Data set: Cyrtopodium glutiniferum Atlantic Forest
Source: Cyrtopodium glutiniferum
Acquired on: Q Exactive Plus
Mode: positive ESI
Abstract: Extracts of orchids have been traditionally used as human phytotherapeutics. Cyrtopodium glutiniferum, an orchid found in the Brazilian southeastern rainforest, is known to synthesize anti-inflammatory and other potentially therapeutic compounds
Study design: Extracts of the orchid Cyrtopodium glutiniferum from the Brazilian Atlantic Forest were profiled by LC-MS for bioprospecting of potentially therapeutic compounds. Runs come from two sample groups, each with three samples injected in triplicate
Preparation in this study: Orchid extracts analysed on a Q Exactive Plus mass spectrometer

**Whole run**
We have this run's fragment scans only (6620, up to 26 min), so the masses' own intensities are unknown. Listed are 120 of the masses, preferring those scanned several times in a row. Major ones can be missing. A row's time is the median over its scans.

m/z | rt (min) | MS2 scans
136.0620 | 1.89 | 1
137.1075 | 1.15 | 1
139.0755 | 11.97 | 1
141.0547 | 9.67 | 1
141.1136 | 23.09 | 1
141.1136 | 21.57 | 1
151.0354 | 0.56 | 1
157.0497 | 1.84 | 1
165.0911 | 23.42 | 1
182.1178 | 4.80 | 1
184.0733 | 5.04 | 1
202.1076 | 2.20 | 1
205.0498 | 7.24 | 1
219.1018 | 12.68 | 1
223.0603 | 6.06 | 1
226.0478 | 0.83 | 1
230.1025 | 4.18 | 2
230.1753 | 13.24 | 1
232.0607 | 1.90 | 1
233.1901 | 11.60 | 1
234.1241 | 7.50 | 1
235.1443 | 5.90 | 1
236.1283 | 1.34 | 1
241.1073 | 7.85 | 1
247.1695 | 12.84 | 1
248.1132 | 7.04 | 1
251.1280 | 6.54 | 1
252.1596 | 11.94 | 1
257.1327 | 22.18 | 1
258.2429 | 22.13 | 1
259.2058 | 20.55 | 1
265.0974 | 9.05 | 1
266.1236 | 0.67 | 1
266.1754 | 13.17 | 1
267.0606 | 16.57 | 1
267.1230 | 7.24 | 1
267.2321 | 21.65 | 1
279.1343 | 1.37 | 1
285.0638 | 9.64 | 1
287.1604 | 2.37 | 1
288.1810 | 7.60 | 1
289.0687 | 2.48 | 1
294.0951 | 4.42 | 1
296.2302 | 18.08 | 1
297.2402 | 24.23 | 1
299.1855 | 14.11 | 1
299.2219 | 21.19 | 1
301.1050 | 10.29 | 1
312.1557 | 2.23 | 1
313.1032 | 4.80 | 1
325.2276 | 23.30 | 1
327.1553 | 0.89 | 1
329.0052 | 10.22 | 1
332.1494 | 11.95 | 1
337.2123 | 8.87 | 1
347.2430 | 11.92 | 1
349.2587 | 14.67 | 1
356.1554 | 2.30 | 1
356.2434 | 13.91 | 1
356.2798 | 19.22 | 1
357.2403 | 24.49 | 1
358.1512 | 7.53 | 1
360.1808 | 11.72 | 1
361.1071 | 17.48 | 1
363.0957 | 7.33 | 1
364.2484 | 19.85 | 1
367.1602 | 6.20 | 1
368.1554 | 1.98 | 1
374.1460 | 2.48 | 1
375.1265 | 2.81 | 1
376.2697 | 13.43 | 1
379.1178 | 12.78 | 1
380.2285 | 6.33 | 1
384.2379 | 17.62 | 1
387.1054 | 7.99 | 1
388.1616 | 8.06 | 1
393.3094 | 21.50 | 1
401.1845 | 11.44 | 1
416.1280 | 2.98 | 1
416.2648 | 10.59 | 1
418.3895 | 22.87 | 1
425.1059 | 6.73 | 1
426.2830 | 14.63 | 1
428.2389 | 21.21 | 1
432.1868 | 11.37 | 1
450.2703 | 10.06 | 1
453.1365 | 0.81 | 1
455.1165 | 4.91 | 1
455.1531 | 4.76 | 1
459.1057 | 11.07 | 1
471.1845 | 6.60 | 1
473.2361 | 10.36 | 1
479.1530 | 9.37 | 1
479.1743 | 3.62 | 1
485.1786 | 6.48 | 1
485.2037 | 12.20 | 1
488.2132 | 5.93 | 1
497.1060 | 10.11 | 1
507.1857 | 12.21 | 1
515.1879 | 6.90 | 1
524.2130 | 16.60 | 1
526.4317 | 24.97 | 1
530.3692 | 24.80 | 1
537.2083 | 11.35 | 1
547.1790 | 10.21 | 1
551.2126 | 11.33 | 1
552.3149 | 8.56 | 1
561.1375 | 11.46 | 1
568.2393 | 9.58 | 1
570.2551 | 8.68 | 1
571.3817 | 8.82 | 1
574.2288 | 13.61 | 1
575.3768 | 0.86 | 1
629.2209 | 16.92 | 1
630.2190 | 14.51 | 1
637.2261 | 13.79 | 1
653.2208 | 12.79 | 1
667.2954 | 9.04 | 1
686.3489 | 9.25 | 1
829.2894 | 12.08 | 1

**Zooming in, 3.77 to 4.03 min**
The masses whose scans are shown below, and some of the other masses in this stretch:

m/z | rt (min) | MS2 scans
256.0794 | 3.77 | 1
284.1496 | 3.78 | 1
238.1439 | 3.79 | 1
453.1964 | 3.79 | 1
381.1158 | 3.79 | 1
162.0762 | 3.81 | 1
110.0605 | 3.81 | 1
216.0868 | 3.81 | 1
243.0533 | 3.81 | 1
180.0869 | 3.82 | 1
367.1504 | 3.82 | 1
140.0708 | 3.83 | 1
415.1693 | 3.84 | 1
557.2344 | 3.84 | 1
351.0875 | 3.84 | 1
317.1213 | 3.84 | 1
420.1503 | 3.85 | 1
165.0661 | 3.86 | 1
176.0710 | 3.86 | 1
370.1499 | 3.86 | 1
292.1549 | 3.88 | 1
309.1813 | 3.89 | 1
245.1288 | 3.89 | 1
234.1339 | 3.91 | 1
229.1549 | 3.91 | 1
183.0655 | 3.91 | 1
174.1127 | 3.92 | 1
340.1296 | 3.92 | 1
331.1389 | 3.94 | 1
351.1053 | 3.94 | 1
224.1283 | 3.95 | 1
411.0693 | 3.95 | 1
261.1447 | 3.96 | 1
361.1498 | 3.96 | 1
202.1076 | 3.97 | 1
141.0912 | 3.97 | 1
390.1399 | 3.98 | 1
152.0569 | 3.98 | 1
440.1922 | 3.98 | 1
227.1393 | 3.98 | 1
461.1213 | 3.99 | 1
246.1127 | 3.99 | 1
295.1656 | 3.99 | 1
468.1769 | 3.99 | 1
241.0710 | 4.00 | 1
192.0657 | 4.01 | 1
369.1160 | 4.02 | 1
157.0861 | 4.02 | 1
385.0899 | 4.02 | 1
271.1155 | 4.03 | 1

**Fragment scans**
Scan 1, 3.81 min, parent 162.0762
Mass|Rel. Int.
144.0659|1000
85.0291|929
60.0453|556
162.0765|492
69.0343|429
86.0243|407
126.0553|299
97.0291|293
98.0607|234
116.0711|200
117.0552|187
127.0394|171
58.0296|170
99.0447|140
The ion is C6H12NO4+.
Assigned peaks: 58.0296 C2H4NO+; 60.0453 C2H6NO+; 69.0343 C4H5O+; 85.0291 C4H5O2+; 86.0243 C3H4NO2+; 97.0291 C5H5O2+; 98.0607 C5H8NO+; 99.0447 C5H7O2+; 116.0711 C5H10NO2+; 117.0552 C5H9O3+; 126.0553 C6H8NO2+; 127.0394 C6H7O3+; 144.0659 C6H10NO3+; 162.0765 C6H12NO4+ (precursor)
Chance of each structure: 2-amino-3,4,5,6-tetrahydroxyhexanal, NC(C=O)C(O)C(O)C(O)CO as [M+H-H2O]+: 0.11; Glucosamine, NC1C(O)OC(CO)C(O)C1O as [M+H-H2O]+: 0.05; 3-amino-2,3-dideoxy-scyllo-inosose, NC1CC(=O)C(O)C(O)C1O as [M+H]+: 0.03; something else: 0.81

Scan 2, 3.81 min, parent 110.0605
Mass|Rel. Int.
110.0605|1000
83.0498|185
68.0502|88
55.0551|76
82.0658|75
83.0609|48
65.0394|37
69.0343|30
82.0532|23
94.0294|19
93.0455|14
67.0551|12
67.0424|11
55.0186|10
The ion is C6H8NO+.
Assigned peaks: 55.0186 C3H3O+; 55.0551 C4H7+; 65.0394 C5H5+; 67.0551 C5H7+; 68.0502 C4H6N+; 69.0343 C4H5O+; 82.0658 C5H8N+; 83.0498 C5H7O+; 94.0294 C5H4NO+; 110.0605 C6H8NO+ (precursor)

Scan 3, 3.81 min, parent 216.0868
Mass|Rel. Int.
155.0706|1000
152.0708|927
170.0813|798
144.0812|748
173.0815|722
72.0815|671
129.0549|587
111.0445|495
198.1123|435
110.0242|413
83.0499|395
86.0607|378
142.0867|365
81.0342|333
Likely formula C9H13NO5 ([M+H]+, ion C9H14NO5+).
Assigned peaks: 72.0815 C4H10N+; 81.0342 C5H5O+; 83.0499 C5H7O+; 86.0607 C4H8NO+; 110.0242 C5H4NO2+; 111.0445 C6H7O2+; 129.0549 C6H9O3+; 142.0867 C7H12NO2+; 152.0708 C8H10NO2+; 155.0706 C8H11O3+; 170.0813 C8H12NO3+; 173.0815 C8H13O4+
Chance of each structure for C9H13NO5 [M+H]+: 2-[[(Z)-3-carboxyprop-2-enoyl]amino]-3-methylbutanoic acid, CC(C)C(NC(=O)C=CC(=O)O)C(=O)O: 0.22; something else: 0.78

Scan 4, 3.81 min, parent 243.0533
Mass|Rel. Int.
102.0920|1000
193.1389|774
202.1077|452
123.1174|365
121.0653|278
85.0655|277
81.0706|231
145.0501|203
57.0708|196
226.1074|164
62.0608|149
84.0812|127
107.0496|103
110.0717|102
By mass alone: 121.0653 C8H9O+, 110.0717 C5H8N3+, 107.0496 C7H7O+, 85.0655 C5H9O+, 84.0812 C5H10N+, 81.0706 C6H9+.

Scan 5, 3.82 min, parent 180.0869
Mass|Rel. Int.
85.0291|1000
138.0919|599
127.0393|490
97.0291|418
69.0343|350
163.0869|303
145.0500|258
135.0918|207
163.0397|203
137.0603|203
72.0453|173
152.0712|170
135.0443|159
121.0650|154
The ion is C6H14NO5+.
Assigned peaks: 69.0343 C4H5O+; 72.0453 C3H6NO+; 85.0291 C4H5O2+; 97.0291 C5H5O2+; 127.0393 C6H7O3+; 145.0500 C6H9O4+
Chance of each structure for C6H13NO5 [M+H]+: 2-amino-3,4,5,6-tetrahydroxyhexanal, NC(C=O)C(O)C(O)C(O)CO: 0.10; 2-amino-6-(hydroxymethyl)oxane-3,4,5-triol, NC1OC(CO)C(O)C(O)C1O: 0.05; something else: 0.85

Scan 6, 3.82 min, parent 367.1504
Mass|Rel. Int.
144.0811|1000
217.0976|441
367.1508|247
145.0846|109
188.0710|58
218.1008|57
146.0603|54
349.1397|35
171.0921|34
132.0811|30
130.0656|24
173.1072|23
Likely formula C17H22N2O7 ([M+H]+, ion C17H23N2O7+).
Assigned peaks: 144.0811 C10H10N+; 146.0603 C9H8NO+; 188.0710 C11H10NO2+; 217.0976 C12H13N2O2+; 367.1508 C17H23N2O7+ (precursor)

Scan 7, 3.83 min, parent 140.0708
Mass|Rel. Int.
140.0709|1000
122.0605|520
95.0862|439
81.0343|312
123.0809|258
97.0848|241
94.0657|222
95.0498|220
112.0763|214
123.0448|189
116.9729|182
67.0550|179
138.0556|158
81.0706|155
The ion is C7H10NO2+.
Assigned peaks: 67.0550 C5H7+; 81.0343 C5H5O+; 81.0706 C6H9+; 94.0657 C6H8N+; 95.0498 C6H7O+; 112.0763 C6H10NO+; 122.0605 C7H8NO+; 123.0448 C7H7O2+; 140.0709 C7H10NO2+ (precursor)

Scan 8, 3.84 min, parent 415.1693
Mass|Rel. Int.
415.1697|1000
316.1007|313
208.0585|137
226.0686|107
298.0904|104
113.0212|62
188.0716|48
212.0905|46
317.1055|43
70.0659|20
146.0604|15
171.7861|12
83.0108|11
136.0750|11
Likely formula C16H28N2O9 ([M+Na]+, ion C16H28N2NaO9+).
Assigned peaks: 70.0659 C4H8N+; 113.0212 C3H6NaO3+; 146.0604 C9H8NO+; 188.0716 C11H10NO2+; 208.0585 C8H11NNaO4+; 212.0905 C8H15NNaO4+; 226.0686 C8H13NNaO5+; 298.0904 C11H17NNaO7+; 316.1007 C11H19NNaO8+; 415.1697 C16H28N2NaO9+ (precursor)
Chance of each structure for C16H28N2O9 [M+Na]+: CC(=O)NC1C(O)OC(CO)C(O)C1OC(C)C(=O)NC(C(=O)O)C(C)C (in silico): 0.11; CC(=O)NC(C=O)C(OC(C)C(=O)NC(C(=O)O)C(C)C)C(O)C(O)CO (in silico): 0.07; something else: 0.82

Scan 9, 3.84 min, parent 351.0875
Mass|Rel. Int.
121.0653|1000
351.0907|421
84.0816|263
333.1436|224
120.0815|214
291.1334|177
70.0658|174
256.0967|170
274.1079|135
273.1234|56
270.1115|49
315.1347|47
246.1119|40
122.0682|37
By mass alone: 121.0653 C8H9O+, 120.0815 C8H10N+, 84.0816 C5H10N+, 70.0658 C4H8N+.

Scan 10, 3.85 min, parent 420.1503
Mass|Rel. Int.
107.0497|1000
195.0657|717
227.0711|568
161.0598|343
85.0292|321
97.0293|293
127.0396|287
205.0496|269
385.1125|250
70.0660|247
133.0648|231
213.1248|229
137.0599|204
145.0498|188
The ion is C17H26NO11+.
Assigned peaks: 85.0292 C4H5O2+; 97.0293 C5H5O2+; 107.0497 C7H7O+; 127.0396 C6H7O3+; 133.0648 C9H9O+; 137.0599 C8H9O2+; 145.0498 C6H9O4+; 161.0598 C10H9O2+; 195.0657 C10H11O4+; 205.0496 C11H9O4+; 227.0711 C14H11O3+

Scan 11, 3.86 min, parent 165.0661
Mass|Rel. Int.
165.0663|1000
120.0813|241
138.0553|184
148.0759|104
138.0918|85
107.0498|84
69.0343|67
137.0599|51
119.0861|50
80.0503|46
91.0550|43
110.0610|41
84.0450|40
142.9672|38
Tentative composition C8H9N2O2+. Class: Pyridines and derivatives.
Assigned peaks: 69.0343 C4H5O+; 80.0503 C5H6N+; 84.0450 C4H6NO+; 91.0550 C7H7+; 107.0498 C7H7O+; 110.0610 C6H8NO+; 138.0553 C7H8NO2+; 165.0663 C8H9N2O2+ (precursor)

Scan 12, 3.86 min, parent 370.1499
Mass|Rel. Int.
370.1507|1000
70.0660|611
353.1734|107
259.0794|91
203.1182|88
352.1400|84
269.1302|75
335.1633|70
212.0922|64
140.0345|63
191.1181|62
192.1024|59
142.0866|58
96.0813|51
Precursor loses H2O to 352.1400. By mass alone: 142.0866 C7H12NO2+, 140.0345 C6H6NO3+, 96.0813 C6H10N+.

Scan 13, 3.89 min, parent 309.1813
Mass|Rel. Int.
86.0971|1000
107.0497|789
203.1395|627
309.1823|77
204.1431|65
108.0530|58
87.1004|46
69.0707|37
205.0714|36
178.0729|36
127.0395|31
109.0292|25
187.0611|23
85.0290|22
Likely formula C16H24N2O4 ([M+H]+, ion C16H25N2O4+). Class: Carboxylic acids and derivatives.
Assigned peaks: 86.0971 C5H12N+; 107.0497 C7H7O+; 203.1395 C9H19N2O3+; 309.1823 C16H25N2O4+ (precursor)

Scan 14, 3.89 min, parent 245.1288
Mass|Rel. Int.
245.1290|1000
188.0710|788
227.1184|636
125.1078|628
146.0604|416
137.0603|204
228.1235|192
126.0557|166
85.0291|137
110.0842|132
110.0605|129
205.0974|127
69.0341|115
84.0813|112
The ion is C14H17N2O2+.
Assigned peaks: 69.0341 C4H5O+; 84.0813 C5H10N+; 85.0291 C4H5O2+; 110.0605 C6H8NO+; 125.1078 C7H13N2+; 126.0557 C6H8NO2+; 137.0603 C8H9O2+; 146.0604 C9H8NO+; 188.0710 C11H10NO2+; 205.0974 C11H13N2O2+; 227.1184 C14H15N2O+; 245.1290 C14H17N2O2+ (precursor)

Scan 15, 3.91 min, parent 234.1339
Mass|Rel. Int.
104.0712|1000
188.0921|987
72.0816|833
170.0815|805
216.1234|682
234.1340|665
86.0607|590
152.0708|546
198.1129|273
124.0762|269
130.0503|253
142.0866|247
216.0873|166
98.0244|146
Likely formula C10H19NO5 ([M+H]+, ion C10H20NO5+).
Assigned peaks: 72.0816 C4H10N+; 86.0607 C4H8NO+; 98.0244 C4H4NO2+; 104.0712 C4H10NO2+; 124.0762 C7H10NO+; 130.0503 C5H8NO3+; 142.0866 C7H12NO2+; 152.0708 C8H10NO2+; 170.0815 C8H12NO3+; 188.0921 C8H14NO4+; 198.1129 C10H16NO3+; 216.1234 C10H18NO4+; 234.1340 C10H20NO5+ (precursor)

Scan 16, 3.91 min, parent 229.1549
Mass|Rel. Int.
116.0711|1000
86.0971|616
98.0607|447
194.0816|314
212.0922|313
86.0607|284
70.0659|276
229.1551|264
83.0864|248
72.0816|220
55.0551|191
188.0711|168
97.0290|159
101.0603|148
Likely formula C11H20N2O3 ([M+H]+, ion C11H21N2O3+). Class: Carboxylic acids and derivatives.
Assigned peaks: 55.0551 C4H7+; 70.0659 C4H8N+; 72.0816 C4H10N+; 83.0864 C6H11+; 86.0607 C4H8NO+; 86.0971 C5H12N+; 97.0290 C5H5O2+; 98.0607 C5H8NO+; 101.0603 C5H9O2+; 116.0711 C5H10NO2+; 229.1551 C11H21N2O3+ (precursor)

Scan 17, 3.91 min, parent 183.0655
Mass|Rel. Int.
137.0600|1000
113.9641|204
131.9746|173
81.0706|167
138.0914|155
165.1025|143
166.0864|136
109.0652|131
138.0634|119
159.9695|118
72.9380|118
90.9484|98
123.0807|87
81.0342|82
Likely formula C9H10O4 ([M+H]+, ion C9H11O4+).
Assigned peaks: 81.0342 C5H5O+; 81.0706 C6H9+; 109.0652 C7H9O+; 137.0600 C8H9O2+

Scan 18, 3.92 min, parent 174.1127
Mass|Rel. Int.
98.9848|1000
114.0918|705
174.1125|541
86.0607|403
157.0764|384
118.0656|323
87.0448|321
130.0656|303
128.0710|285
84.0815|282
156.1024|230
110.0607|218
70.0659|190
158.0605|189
Likely formula C8H15NO3 ([M+H]+, ion C8H16NO3+).
Assigned peaks: 70.0659 C4H8N+; 84.0815 C5H10N+; 86.0607 C4H8NO+; 87.0448 C4H7O2+; 110.0607 C6H8NO+; 114.0918 C6H12NO+; 128.0710 C6H10NO2+; 156.1024 C8H14NO2+; 174.1125 C8H16NO3+ (precursor)

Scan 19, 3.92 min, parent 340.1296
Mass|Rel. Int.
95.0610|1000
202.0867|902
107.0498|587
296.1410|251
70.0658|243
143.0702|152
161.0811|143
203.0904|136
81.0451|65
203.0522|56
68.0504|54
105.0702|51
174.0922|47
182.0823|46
Precursor loses CO2 to 296.1410. Ranked ion formulas (unconfirmed): C18H18N3O4+ 0.88. Top candidate: [M+H]+ of C18H17N3O4. Assuming C18H18N3O4+: assigned ions: 296.1410 C17H18N3O2+, 202.0867 C12H12NO2+, 182.0823 C9H12NO3+, 174.0922 C11H12NO+, 143.0702 C7H11O3+, 107.0498 C7H7O+, 105.0702 C8H9+, 95.0610 C5H7N2+, 81.0451 C4H5N2+, 70.0658 C4H8N+, 68.0504 C4H6N+.

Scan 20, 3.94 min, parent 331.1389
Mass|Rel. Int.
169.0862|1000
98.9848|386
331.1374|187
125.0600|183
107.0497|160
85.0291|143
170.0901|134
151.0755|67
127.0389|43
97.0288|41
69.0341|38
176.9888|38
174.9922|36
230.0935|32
Likely formula C15H22O8 ([M+H]+, ion C15H23O8+).
Assigned peaks: 85.0291 C4H5O2+; 97.0288 C5H5O2+; 107.0497 C7H7O+; 125.0600 C7H9O2+; 127.0389 C6H7O3+; 151.0755 C9H11O2+; 169.0862 C9H13O3+; 331.1374 C15H23O8+ (precursor)

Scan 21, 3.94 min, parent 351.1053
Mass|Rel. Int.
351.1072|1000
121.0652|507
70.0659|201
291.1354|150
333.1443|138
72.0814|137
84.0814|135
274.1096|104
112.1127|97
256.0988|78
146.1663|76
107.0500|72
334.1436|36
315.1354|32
By mass alone: 121.0652 C8H9O+, 112.1127 C7H14N+, 107.0500 C7H7O+, 84.0814 C5H10N+, 72.0814 C4H10N+.

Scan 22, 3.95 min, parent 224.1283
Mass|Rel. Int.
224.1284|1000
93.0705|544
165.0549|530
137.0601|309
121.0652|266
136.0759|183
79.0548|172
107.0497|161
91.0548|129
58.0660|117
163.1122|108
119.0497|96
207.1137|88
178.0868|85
The ion is C12H18NO3+.
Assigned peaks: 58.0660 C3H8N+; 79.0548 C6H7+; 91.0548 C7H7+; 93.0705 C7H9+; 107.0497 C7H7O+; 119.0497 C8H7O+; 121.0652 C8H9O+; 136.0759 C8H10NO+; 137.0601 C8H9O2+; 163.1122 C11H15O+; 165.0549 C9H9O3+; 178.0868 C10H12NO2+; 224.1284 C12H18NO3+ (precursor)

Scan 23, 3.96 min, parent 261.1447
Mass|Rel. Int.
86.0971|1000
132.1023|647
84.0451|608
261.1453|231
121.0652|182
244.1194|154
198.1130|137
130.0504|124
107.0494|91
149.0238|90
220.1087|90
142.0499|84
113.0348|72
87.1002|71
Tentatively 2-[[(4S)-4-amino-4-carboxybutanoyl]amino]hexanoic acid, CCCCC(NC(=O)CCC(N)C(=O)O)C(=O)O or a related isomer (C11H20N2O5, [M+H]+). Class: Carboxylic acids and derivatives.
Assigned peaks: 84.0451 C4H6NO+; 86.0971 C5H12N+; 107.0494 C7H7O+; 113.0348 C4H5N2O2+; 121.0652 C8H9O+; 130.0504 C5H8NO3+; 132.1023 C6H14NO2+; 142.0499 C6H8NO3+; 198.1130 C10H16NO3+; 244.1194 C11H18NO5+; 261.1453 C11H21N2O5+ (precursor)

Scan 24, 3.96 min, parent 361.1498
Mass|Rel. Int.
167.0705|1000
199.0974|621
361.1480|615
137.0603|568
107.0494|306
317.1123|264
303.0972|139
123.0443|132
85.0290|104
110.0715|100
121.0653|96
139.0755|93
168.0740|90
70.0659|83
Precursor loses C6H10O5 to 199.0974. By mass alone: 137.0603 C8H9O2+, 123.0443 C7H7O2+, 121.0653 C8H9O+, 110.0715 C5H8N3+, 107.0494 C7H7O+, 85.0290 C4H5O2+.

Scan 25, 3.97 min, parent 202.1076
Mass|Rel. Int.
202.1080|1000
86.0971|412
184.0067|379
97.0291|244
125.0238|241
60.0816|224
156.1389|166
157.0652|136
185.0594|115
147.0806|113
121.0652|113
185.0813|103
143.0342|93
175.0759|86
The ion is C9H16NO4+.
Assigned peaks: 60.0816 C3H10N+; 86.0971 C5H12N+; 97.0291 C5H5O2+; 121.0652 C8H9O+; 125.0238 C6H5O3+; 143.0342 C6H7O4+; 185.0813 C9H13O4+; 202.1080 C9H16NO4+ (precursor)

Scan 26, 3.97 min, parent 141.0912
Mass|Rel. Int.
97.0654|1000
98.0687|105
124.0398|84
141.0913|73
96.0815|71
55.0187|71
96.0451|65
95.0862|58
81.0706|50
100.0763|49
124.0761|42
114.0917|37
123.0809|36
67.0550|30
The ion is C8H13O2+.
Assigned peaks: 55.0187 C3H3O+; 81.0706 C6H9+; 95.0862 C7H11+; 97.0654 C6H9O+; 141.0913 C8H13O2+ (precursor)

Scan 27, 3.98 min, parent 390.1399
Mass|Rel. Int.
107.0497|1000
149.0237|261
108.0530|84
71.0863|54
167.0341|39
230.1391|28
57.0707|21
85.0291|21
Likely formula C16H20O10 ([M+NH4]+, ion C16H24NO10+).
Assigned peaks: 71.0863 C5H11+; 107.0497 C7H7O+; 149.0237 C8H5O3+
Chance of each structure for C16H20O10 [M+NH4]+: O=C(O)CC(=O)OCC1OC(Oc2ccccc2CO)C(O)C(O)C1O (in silico): 0.14; something else: 0.86

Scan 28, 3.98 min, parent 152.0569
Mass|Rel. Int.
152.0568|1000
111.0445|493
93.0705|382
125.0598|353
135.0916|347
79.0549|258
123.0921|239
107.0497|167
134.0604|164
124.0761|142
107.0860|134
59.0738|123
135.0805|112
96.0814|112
Tentative composition C5H6N5O+. Much of the strong signal is not assigned to this ion.

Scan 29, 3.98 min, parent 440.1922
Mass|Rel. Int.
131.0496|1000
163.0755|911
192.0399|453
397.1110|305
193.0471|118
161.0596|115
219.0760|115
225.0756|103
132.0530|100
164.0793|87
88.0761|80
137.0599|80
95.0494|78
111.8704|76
Likely formula C21H26O9 ([M+NH4]+, ion C21H30NO9+).
Assigned peaks: 95.0494 C6H7O+; 131.0496 C9H7O+; 137.0599 C8H9O2+; 161.0596 C10H9O2+; 163.0755 C10H11O2+

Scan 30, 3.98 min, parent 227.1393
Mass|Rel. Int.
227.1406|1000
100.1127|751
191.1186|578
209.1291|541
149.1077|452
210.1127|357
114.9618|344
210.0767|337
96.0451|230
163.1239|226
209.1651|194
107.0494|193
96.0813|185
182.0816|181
Likely formula C11H18N2O3 ([M+H]+, ion C11H19N2O3+).
Assigned peaks: 96.0451 C5H6NO+; 96.0813 C6H10N+; 100.1127 C6H14N+; 107.0494 C7H7O+; 149.1077 C9H13N2+; 163.1239 C10H15N2+; 182.0816 C9H12NO3+; 191.1186 C11H15N2O+; 209.1291 C11H17N2O2+; 210.1127 C11H16NO3+; 227.1406 C11H19N2O3+ (precursor)
Chance of each structure for C11H18N2O3 [M+H]+: O=C(O)CCCCC1CCC2NC(=O)NC12: 0.07; O=C(O)CCCC1CCC2NC(=O)NC2C1: 0.03; something else: 0.90

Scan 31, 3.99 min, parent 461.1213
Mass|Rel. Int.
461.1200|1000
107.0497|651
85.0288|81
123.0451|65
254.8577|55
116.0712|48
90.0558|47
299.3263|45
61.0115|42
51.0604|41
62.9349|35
Appears at about the same time as scan 29, and together they fit one molecule, C21H26O9, as [M+NH4]+ there and [M+K]+ here. So this ion is probably C21H26KO9+.
Assigned peaks: 85.0288 C4H5O2+; 107.0497 C7H7O+; 123.0451 C7H7O2+; 461.1200 C21H26KO9+ (precursor)

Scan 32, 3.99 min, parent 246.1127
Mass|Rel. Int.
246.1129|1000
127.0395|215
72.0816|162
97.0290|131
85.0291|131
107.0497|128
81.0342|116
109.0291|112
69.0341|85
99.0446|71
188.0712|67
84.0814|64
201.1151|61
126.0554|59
The ion is C14H16NO3+.
Assigned peaks: 69.0341 C4H5O+; 72.0816 C4H10N+; 81.0342 C5H5O+; 84.0814 C5H10N+; 85.0291 C4H5O2+; 97.0290 C5H5O2+; 99.0446 C5H7O2+; 107.0497 C7H7O+; 109.0291 C6H5O2+; 126.0554 C6H8NO2+; 127.0395 C6H7O3+; 188.0712 C11H10NO2+; 201.1151 C13H15NO+•; 246.1129 C14H16NO3+ (precursor)

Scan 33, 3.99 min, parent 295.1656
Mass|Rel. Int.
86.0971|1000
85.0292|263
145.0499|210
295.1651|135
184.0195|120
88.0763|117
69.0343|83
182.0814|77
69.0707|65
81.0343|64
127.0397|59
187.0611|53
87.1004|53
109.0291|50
[M+H]+ of C15H22N2O4; probably Ile-Tyr, CCC(C)C(N)C(=O)NC(Cc1ccc(O)cc1)C(=O)O or a near isomer. Class: Carboxylic acids and derivatives.
Assigned peaks: 69.0343 C4H5O+; 69.0707 C5H9+; 81.0343 C5H5O+; 85.0292 C4H5O2+; 86.0971 C5H12N+; 88.0763 C4H10NO+; 109.0291 C6H5O2+; 127.0397 C6H7O3+; 145.0499 C6H9O4+; 182.0814 C9H12NO3+; 295.1651 C15H23N2O4+ (precursor)
Chance of each structure for C15H22N2O4 [M+H]+: Ile-Tyr, CCC(C)C(N)C(=O)NC(Cc1ccc(O)cc1)C(=O)O: 0.20; H-Leu-Tyr-OH, CC(C)CC(N)C(=O)NC(Cc1ccc(O)cc1)C(=O)O: 0.11; something else: 0.69

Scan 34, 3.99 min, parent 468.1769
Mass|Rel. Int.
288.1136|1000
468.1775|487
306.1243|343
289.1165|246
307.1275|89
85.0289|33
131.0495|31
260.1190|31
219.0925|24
Precursor loses C6H10O5 to 306.1243, C6H12O6 to 288.1136. Ranked ion formulas (unconfirmed): C24H26N3O7+ 0.87. Top candidate: [M+H]+ of C24H25N3O7. Assuming C24H26N3O7+: assigned product ions: 306.1243 C18H16N3O2+, 288.1136 C18H14N3O+.

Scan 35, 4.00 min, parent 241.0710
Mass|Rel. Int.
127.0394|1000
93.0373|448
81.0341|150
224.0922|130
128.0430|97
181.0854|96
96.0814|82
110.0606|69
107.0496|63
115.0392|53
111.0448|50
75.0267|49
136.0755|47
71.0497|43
By mass alone: 127.0394 C6H7O3+, 115.0392 C5H7O3+, 110.0606 C6H8NO+, 107.0496 C7H7O+, 81.0341 C5H5O+.

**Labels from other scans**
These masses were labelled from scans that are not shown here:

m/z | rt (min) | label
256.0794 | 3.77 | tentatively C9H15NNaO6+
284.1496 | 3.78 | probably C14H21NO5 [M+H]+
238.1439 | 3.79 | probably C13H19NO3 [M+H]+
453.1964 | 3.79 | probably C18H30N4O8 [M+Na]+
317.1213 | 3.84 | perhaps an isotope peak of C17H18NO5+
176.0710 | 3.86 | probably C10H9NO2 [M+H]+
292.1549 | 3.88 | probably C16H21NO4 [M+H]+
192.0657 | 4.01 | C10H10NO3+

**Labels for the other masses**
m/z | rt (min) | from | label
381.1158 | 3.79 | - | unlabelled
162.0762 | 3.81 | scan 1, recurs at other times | C6H12NO4+ (perhaps background, or a peak's tail)
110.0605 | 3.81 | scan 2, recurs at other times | C6H8NO+ (perhaps background, or a peak's tail)
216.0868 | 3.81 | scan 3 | probably C9H13NO5 [M+H]+
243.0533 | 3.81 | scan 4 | unlabelled
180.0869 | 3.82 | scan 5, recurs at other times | C6H14NO5+ (perhaps background, or a peak's tail)
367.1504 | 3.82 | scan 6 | probably C17H22N2O7 [M+H]+
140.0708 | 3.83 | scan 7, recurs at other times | C7H10NO2+ (perhaps background, or a peak's tail)
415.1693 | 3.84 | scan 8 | probably C16H28N2O9 [M+Na]+
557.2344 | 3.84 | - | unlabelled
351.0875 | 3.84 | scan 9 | unlabelled
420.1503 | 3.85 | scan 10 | C17H26NO11+
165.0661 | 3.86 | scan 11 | tentatively C8H9N2O2+
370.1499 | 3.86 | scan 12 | unlabelled
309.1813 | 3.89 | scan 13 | probably C16H24N2O4 [M+H]+
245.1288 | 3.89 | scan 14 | C14H17N2O2+
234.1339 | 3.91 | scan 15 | probably C10H19NO5 [M+H]+
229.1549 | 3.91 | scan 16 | probably C11H20N2O3 [M+H]+
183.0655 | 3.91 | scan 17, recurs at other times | probably C9H10O4 [M+H]+ (perhaps background, or a peak's tail)
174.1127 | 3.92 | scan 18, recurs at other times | probably C8H15NO3 [M+H]+ (perhaps background, or a peak's tail)
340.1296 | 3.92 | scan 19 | unlabelled
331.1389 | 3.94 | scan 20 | probably C15H22O8 [M+H]+
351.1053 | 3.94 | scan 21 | unlabelled
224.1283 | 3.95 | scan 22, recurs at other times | C12H18NO3+ (perhaps background, or a peak's tail)
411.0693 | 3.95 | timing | probably [M+K]+ of the molecule that gives 390.1399 (C16H20O10)
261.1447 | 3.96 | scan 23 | tentatively 2-[[(4S)-4-amino-4-carboxybutanoyl]amino]hexanoic acid or an isomer, C11H20N2O5 [M+H]+
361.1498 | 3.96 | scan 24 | unlabelled
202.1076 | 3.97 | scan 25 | C9H16NO4+
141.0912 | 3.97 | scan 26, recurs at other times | C8H13O2+ (perhaps background, or a peak's tail)
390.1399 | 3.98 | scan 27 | probably C16H20O10 [M+NH4]+
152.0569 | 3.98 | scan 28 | tentatively C5H6N5O+ (the spectrum may be mixed)
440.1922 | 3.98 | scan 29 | probably C21H26O9 [M+NH4]+
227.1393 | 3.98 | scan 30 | probably C11H18N2O3 [M+H]+
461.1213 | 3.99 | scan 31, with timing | probably [M+K]+ of the molecule that gives 440.1922 (C21H26O9)
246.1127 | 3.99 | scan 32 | C14H16NO3+
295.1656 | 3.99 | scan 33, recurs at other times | likely Ile-Tyr or an isomer, C15H22N2O4 [M+H]+ (perhaps background, or a peak's tail)
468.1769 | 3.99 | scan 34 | unlabelled
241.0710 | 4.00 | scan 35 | unlabelled
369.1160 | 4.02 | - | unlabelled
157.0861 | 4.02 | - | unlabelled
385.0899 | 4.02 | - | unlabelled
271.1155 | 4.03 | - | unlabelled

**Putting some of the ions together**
- At 3.98 min, 2 masses probably come from one molecule, C16H20O10: 390.1399 [M+NH4]+ and 411.0693 [M+K]+.
- At 3.98 min, 2 masses probably come from one molecule, C21H26O9: 440.1922 [M+NH4]+ and 461.1213 [M+K]+.